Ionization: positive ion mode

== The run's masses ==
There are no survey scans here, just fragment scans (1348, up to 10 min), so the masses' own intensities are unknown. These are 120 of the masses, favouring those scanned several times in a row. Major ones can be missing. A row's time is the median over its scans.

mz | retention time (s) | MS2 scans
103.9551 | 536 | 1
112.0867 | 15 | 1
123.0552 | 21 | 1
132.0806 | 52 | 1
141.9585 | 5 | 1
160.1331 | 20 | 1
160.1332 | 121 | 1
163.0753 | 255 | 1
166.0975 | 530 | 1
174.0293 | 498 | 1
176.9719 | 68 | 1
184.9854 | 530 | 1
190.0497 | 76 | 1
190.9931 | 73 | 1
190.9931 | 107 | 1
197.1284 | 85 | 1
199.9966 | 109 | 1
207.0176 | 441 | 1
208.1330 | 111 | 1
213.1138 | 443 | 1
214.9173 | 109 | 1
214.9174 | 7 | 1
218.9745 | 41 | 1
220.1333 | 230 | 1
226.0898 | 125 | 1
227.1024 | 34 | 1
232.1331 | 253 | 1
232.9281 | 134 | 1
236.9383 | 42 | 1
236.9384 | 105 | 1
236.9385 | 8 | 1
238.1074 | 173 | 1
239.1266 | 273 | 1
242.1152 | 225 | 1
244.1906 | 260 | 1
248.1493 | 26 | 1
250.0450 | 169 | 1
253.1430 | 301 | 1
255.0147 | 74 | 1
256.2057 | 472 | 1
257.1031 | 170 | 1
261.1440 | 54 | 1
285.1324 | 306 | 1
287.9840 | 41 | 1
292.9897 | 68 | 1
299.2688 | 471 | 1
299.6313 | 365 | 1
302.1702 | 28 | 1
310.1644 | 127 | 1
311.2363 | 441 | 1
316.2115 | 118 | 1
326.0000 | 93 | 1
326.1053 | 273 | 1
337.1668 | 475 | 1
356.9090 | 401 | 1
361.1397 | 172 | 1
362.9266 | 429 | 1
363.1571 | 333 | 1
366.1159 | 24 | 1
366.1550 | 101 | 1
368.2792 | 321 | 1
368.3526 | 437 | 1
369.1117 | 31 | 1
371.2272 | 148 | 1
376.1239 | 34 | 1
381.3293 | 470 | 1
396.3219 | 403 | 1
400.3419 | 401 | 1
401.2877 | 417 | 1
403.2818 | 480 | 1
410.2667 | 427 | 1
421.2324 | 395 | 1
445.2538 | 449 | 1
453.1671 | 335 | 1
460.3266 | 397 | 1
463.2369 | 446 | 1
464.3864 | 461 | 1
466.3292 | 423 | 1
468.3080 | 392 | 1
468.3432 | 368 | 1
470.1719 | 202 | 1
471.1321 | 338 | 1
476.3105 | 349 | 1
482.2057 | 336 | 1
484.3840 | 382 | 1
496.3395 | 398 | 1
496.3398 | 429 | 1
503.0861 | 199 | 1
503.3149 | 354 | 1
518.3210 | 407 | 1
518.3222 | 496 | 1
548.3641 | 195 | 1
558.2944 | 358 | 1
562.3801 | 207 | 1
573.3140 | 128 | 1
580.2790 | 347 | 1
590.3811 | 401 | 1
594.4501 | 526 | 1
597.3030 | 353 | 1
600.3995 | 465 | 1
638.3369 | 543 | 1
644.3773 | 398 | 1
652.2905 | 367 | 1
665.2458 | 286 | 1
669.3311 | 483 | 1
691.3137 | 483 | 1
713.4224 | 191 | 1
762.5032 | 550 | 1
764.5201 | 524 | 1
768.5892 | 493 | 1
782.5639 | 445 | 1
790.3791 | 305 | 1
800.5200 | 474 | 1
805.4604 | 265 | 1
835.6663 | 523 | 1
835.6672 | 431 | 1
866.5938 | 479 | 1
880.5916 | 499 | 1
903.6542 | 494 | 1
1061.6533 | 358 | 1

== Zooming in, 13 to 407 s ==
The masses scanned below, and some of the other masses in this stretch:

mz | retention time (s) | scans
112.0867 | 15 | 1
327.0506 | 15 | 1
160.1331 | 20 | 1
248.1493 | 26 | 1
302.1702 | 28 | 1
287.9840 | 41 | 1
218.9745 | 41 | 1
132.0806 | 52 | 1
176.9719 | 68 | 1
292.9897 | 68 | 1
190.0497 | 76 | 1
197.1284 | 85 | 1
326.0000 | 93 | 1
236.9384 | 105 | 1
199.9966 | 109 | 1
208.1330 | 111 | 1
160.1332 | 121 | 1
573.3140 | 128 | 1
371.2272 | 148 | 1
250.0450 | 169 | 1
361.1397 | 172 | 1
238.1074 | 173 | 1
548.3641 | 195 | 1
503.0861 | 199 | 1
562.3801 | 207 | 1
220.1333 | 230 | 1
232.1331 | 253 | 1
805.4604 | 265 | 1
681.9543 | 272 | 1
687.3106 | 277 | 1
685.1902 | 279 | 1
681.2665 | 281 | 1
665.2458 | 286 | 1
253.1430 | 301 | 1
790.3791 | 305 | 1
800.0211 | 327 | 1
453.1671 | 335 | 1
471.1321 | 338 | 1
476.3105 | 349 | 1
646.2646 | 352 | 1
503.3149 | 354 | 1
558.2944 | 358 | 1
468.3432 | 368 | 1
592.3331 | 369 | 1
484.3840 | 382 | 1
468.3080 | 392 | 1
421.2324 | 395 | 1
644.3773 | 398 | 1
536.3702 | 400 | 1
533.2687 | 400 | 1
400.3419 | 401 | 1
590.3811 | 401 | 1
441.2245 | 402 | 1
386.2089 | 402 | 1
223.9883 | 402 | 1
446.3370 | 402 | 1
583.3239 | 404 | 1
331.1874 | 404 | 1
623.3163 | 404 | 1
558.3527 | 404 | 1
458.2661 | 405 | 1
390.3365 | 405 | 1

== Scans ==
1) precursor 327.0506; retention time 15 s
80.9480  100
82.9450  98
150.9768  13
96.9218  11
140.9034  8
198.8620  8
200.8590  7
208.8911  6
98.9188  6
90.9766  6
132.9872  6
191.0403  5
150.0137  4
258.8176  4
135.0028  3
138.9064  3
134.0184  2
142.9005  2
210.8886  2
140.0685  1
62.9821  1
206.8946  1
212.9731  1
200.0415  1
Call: Reads as inorganic or metal-containing ion. Confidence 0.80.

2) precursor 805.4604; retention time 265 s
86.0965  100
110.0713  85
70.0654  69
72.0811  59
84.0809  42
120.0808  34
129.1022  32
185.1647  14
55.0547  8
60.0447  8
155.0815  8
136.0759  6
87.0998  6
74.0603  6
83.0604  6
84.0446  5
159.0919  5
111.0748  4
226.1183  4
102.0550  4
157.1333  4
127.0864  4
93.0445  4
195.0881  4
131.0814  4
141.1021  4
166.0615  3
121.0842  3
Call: Small ions: 155.0815 C7H11N2O2+, 136.0759 C8H10NO+, 129.1022 C6H13N2O+, 120.0808 C8H10N+, 110.0713 C5H8N3+, 86.0965 C5H12N+, 84.0809 C5H10N+, 84.0446 C4H6NO+, 83.0604 C4H7N2+, 74.0603 C3H8NO+, 72.0811 C4H10N+, 70.0654 C4H8N+, 60.0447 C2H6NO+, 55.0547 C4H7+. Often a marker: 120.0808 (phenylalanine immonium), 110.0713 (histidine immonium), 86.0965 (leucine or isoleucine immonium); isomers are possible.

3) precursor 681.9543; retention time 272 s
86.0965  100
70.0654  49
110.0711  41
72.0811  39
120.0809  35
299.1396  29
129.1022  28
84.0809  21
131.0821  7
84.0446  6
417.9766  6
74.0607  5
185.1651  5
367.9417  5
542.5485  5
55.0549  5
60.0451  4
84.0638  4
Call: Small ions: 131.0821 C5H11N2O2+, 129.1022 C6H13N2O+, 120.0809 C8H10N+, 110.0711 C5H8N3+, 86.0965 C5H12N+, 84.0809 C5H10N+, 84.0446 C4H6NO+, 72.0811 C4H10N+, 70.0654 C4H8N+. Often a marker: 120.0809 (phenylalanine immonium), 110.0711 (histidine immonium), 86.0965 (leucine or isoleucine immonium); isomers are possible.

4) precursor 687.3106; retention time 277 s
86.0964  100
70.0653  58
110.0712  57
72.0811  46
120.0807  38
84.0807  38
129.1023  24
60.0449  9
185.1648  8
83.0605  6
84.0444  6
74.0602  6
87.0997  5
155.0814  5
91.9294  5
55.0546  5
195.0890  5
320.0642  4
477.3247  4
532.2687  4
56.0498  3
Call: Small ions: 155.0814 C7H11N2O2+, 129.1023 C6H13N2O+, 120.0807 C8H10N+, 110.0712 C5H8N3+, 86.0964 C5H12N+, 84.0807 C5H10N+, 84.0444 C4H6NO+, 83.0605 C4H7N2+, 74.0602 C3H8NO+, 72.0811 C4H10N+, 70.0653 C4H8N+, 60.0449 C2H6NO+. Often a marker: 120.0807 (phenylalanine immonium), 110.0712 (histidine immonium), 86.0964 (leucine or isoleucine immonium); isomers are possible.

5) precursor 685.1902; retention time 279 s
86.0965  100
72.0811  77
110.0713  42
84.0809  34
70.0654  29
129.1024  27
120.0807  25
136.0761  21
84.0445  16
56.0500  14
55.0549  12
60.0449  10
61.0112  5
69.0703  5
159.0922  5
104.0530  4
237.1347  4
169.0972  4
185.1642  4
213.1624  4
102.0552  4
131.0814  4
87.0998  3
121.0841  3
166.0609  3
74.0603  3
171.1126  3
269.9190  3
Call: Small ions: 136.0761 C8H10NO+, 129.1024 C6H13N2O+, 120.0807 C8H10N+, 110.0713 C5H8N3+, 86.0965 C5H12N+, 84.0809 C5H10N+, 84.0445 C4H6NO+, 72.0811 C4H10N+, 70.0654 C4H8N+, 60.0449 C2H6NO+, 56.0500 C3H6N+, 55.0549 C4H7+. Often a marker: 136.0761 (tyrosine immonium), 120.0807 (phenylalanine immonium), 110.0713 (histidine immonium); isomers are possible.

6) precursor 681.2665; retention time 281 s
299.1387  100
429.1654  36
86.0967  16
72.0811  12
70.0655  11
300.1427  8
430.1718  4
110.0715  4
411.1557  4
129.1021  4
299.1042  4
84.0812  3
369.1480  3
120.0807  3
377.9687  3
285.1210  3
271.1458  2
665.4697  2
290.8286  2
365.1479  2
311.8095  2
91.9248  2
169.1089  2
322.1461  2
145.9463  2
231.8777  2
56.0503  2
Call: Small ions: 86.0967 C5H12N+, 72.0811 C4H10N+, 70.0655 C4H8N+. Often a marker: 86.0967 (leucine or isoleucine immonium); isomers are possible.

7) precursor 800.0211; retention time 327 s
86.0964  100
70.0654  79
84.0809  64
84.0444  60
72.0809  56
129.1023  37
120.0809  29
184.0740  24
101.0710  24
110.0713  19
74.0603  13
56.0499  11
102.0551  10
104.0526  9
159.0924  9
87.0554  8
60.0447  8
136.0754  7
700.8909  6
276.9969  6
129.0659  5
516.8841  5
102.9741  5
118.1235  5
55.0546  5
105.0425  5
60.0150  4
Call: Small ions: 129.1023 C6H13N2O+, 129.0659 C5H9N2O2+, 120.0809 C8H10N+, 110.0713 C5H8N3+, 102.0551 C4H8NO2+, 101.0710 C4H9N2O+, 87.0554 C3H7N2O+, 86.0964 C5H12N+, 84.0809 C5H10N+, 84.0444 C4H6NO+, 74.0603 C3H8NO+, 72.0809 C4H10N+, 70.0654 C4H8N+, 60.0447 C2H6NO+, 56.0499 C3H6N+. Often a marker: 120.0809 (phenylalanine immonium), 110.0713 (histidine immonium), 84.0809 (lysine or pipecolate immonium); isomers are possible.

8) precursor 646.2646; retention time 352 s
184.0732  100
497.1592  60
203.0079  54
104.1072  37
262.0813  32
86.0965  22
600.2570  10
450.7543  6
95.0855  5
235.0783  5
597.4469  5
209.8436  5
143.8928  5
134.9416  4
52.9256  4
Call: Small ions: 104.1072 C5H14NO+, 95.0855 C7H11+, 86.0965 C5H12N+. Often a marker: 104.1072 (choline); isomers are possible.

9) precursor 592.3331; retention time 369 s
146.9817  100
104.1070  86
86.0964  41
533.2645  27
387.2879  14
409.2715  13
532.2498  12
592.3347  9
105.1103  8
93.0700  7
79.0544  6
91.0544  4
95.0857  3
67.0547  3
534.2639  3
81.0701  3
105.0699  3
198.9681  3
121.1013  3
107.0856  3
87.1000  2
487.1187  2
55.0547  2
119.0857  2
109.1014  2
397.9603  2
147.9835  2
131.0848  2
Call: Small ions: 104.1070 C5H14NO+, 93.0700 C7H9+, 86.0964 C5H12N+, 79.0544 C6H7+. Often a marker: 104.1070 (choline), 86.0964 (leucine or isoleucine immonium); isomers are possible.

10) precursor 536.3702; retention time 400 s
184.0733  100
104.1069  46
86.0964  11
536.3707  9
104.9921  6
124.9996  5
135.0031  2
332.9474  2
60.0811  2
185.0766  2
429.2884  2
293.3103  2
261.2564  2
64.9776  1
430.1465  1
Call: LPC 19:1, C27H54NO7P, [M+H]+; lysophosphatidylcholine by its class-specific fragments.
Peaks:
  86.0964 C5H12N+
  104.1069 C5H14NO+
  124.9996 C2H6O4P+
  184.0733 C5H15NO4P+
  536.3707 C27H55NO7P+ precursor

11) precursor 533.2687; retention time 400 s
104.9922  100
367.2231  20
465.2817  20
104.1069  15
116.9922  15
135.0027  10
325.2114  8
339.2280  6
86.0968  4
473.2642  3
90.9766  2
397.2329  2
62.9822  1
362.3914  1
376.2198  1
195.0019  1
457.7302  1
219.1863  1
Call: Small ions: 104.1069 C5H14NO+. Often a marker: 104.1069 (choline); isomers are possible. Formula candidates: C27H42N4O3PS+, score 0.16.

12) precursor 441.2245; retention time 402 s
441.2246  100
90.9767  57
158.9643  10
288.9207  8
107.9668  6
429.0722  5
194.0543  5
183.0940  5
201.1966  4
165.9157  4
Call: Tentative composition C24H34NaO6+. A better scan would help confirm this.

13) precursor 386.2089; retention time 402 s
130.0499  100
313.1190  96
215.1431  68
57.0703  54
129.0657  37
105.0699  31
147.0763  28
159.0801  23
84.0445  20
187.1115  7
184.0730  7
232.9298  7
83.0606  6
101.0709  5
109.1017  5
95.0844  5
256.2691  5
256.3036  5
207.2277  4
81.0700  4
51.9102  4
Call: Small ions: 147.0763 C5H11N2O3+, 130.0499 C5H8NO3+, 129.0657 C5H9N2O2+, 105.0699 C8H9+, 84.0445 C4H6NO+, 83.0606 C4H7N2+, 57.0703 C4H9+. Often a marker: 84.0445 (glutamate or glutamine fragment); isomers are possible.

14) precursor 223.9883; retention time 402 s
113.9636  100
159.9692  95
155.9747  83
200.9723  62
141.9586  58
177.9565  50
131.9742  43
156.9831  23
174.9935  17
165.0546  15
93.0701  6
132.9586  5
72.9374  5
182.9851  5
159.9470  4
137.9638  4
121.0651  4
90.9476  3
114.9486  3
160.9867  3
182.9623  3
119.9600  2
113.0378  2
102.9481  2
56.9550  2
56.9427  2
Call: Reads as inorganic or metal-containing ion. Confidence 0.80.

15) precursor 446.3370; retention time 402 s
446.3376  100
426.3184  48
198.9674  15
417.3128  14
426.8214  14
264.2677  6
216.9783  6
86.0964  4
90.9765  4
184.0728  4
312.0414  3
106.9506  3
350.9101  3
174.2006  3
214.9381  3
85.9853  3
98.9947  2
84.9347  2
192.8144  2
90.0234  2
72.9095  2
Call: Tentative composition C26H44N3O3+. A better scan would help confirm this.

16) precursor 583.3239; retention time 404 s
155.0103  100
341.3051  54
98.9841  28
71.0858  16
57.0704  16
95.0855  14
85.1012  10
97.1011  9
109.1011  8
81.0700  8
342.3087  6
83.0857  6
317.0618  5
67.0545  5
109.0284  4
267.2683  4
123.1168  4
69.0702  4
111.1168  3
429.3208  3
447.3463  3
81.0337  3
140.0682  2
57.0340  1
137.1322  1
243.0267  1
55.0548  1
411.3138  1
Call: Probably LPI 18:0, C27H53O12P, as [M+H-H2O]+. Confidence 0.81.
Peaks:
  57.0704 C4H9+
  67.0545 C5H7+
  71.0858 C5H11+
  81.0700 C6H9+
  83.0857 C6H11+
  85.1012 C6H13+
  95.0855 C7H11+
  97.1011 C7H13+
  98.9841 H4O4P+
  109.0284 C6H5O2+
  109.1011 C8H13+
  123.1168 C9H15+
  155.0103 C3H8O5P+
  267.2683 C18H35O+
  341.3051 C21H41O3+

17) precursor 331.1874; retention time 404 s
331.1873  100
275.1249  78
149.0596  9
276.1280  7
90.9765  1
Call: Tentative composition C18H28NaO4+. A better scan would help confirm this. Confidence 0.87.
Peaks:
  149.0596 C9H9O2+
  275.1249 C14H20NaO4+
  331.1873 C18H28NaO4+ precursor

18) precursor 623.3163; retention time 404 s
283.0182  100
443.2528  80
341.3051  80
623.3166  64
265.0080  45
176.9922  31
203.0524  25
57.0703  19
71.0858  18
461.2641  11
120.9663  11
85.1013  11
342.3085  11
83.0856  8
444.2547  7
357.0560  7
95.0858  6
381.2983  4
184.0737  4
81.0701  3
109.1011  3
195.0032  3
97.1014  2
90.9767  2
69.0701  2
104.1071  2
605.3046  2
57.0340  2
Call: Probably LPI 18:0, C27H53O12P, as [M+Na]+. Confidence 0.77.
Peaks:
  57.0703 C4H9+
  71.0858 C5H11+
  83.0856 C6H11+
  85.1013 C6H13+
  95.0858 C7H11+
  176.9922 C3H7NaO5P+
  203.0524 C6H12NaO6+
  265.0080 C6H11NaO8P+
  283.0182 C6H13NaO9P+
  341.3051 C21H41O3+
  357.0560 C9H19NaO11P+
  443.2528 C21H41NaO6P+
  461.2641 C21H43NaO7P+
  623.3166 C27H53NaO12P+ precursor

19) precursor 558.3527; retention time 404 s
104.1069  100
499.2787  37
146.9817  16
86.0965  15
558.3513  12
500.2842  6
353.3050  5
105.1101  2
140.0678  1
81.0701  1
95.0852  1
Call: Comes out with scan 10, and together they fit one molecule, C27H54NO7P, as [M+H]+ there and [M+Na]+ here. A weak lead: LPC 19:1, C27H54NO7P, [M+Na]+. Confidence 0.51.
Peaks:
  86.0965 C5H12N+
  104.1069 C5H14NO+
  146.9817 C2H5NaO4P+
  353.3050 C22H41O3+
  499.2787 C24H45NaO7P+
  558.3513 C27H54NNaO7P+ precursor

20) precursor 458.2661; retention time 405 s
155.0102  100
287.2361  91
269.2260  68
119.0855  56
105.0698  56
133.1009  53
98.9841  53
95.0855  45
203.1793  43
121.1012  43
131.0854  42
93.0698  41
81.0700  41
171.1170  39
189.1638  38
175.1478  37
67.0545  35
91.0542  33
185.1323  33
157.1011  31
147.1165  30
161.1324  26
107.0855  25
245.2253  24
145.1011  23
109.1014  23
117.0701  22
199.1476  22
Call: Tentative composition C25H36N3O5+. This spectrum alone may not be enough to confirm it. Confidence 0.53.
Peaks:
  67.0545 C5H7+
  81.0700 C6H9+
  91.0542 C7H7+
  93.0698 C7H9+
  95.0855 C7H11+
  105.0698 C8H9+
  107.0855 C8H11+
  109.1014 C8H13+
  117.0701 C9H9+
  119.0855 C9H11+
  121.1012 C9H13+
  131.0854 C10H11+
  133.1009 C10H13+
  145.1011 C11H13+
  147.1165 C11H15+
  157.1011 C12H13+
  161.1324 C12H17+
  171.1170 C13H15+
  175.1478 C13H19+
  185.1323 C14H17+
  189.1638 C14H21+
  199.1476 C15H19+
  203.1793 C15H23+
  269.2260 C20H29+
  287.2361 C20H31O+

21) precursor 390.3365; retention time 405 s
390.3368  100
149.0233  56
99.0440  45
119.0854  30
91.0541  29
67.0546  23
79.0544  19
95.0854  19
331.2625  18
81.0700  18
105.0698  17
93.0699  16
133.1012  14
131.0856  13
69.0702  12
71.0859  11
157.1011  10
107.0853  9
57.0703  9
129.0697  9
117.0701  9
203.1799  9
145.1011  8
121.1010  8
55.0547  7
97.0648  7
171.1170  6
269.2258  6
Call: Tentative composition C25H44NO2+. Confidence 0.89.
Peaks:
  55.0547 C4H7+
  57.0703 C4H9+
  67.0546 C5H7+
  69.0702 C5H9+
  71.0859 C5H11+
  79.0544 C6H7+
  81.0700 C6H9+
  91.0541 C7H7+
  93.0699 C7H9+
  95.0854 C7H11+
  97.0648 C6H9O+
  99.0440 C5H7O2+
  105.0698 C8H9+
  107.0853 C8H11+
  117.0701 C9H9+
  119.0854 C9H11+
  121.1010 C9H13+
  129.0697 C10H9+
  131.0856 C10H11+
  133.1012 C10H13+
  145.1011 C11H13+
  157.1011 C12H13+
  171.1170 C13H15+
  203.1799 C15H23+
  331.2625 C22H35O2+
  390.3368 C25H44NO2+ precursor

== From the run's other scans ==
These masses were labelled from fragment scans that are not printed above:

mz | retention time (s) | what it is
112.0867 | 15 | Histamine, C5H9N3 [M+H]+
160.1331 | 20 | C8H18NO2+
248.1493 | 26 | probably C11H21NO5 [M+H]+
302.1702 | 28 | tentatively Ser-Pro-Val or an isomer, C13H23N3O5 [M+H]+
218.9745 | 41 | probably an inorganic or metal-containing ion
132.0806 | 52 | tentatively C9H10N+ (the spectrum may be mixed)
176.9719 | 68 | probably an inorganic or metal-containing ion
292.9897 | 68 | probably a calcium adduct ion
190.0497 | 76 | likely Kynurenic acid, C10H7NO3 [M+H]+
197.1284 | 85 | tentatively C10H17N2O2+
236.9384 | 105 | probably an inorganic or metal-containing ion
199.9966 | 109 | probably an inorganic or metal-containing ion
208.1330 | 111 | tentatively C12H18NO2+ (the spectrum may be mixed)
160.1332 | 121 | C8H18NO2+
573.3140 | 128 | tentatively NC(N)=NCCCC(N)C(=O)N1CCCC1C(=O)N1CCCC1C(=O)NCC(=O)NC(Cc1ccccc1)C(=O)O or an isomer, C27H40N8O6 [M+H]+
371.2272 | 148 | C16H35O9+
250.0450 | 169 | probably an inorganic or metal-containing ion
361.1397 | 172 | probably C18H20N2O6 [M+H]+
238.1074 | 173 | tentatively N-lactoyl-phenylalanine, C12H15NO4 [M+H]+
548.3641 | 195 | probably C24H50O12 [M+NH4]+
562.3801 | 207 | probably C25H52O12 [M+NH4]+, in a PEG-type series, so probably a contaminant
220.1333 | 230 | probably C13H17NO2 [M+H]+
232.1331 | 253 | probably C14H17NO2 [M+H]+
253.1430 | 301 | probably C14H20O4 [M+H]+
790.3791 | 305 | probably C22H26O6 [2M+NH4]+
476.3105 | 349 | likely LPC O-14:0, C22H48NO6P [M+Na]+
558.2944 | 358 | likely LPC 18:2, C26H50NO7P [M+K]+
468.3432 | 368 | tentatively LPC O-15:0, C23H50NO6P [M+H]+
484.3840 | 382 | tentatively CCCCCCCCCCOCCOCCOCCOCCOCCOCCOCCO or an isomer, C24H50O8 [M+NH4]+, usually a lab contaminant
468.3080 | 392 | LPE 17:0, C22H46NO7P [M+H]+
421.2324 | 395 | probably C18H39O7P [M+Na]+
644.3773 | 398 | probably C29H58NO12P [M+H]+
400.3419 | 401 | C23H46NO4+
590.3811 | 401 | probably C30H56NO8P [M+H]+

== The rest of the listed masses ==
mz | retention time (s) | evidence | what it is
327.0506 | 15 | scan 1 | probably an inorganic or metal-containing ion
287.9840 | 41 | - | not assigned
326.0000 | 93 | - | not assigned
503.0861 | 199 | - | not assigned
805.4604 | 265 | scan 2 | not assigned
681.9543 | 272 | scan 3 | not assigned
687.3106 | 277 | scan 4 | not assigned
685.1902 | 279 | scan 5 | not assigned
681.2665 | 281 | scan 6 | not assigned
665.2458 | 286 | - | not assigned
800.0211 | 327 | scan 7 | not assigned
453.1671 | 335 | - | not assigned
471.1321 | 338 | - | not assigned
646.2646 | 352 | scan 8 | not assigned
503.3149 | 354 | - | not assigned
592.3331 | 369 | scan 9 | not assigned
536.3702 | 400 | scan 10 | LPC 19:1, C27H54NO7P [M+H]+
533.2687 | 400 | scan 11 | not assigned
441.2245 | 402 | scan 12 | tentatively C24H34NaO6+
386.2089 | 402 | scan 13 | not assigned
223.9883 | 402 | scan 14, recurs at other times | probably an inorganic or metal-containing ion (perhaps background, or a peak's tail)
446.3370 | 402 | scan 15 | tentatively C26H44N3O3+
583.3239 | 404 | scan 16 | likely LPI 18:0, C27H53O12P [M+H-H2O]+
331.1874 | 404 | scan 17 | tentatively C18H28NaO4+
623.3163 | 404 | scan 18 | likely LPI 18:0, C27H53O12P [M+Na]+
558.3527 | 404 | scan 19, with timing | probably [M+Na]+ of the molecule that gives 536.3702 (LPC 19:1)
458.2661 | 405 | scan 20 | tentatively C25H36N3O5+
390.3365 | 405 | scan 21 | tentatively C25H44NO2+

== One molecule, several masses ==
- At 400 s, 2 masses probably come from one molecule, LPC 19:1 (C27H54NO7P): 536.3702 [M+H]+ and 558.3527 [M+Na]+.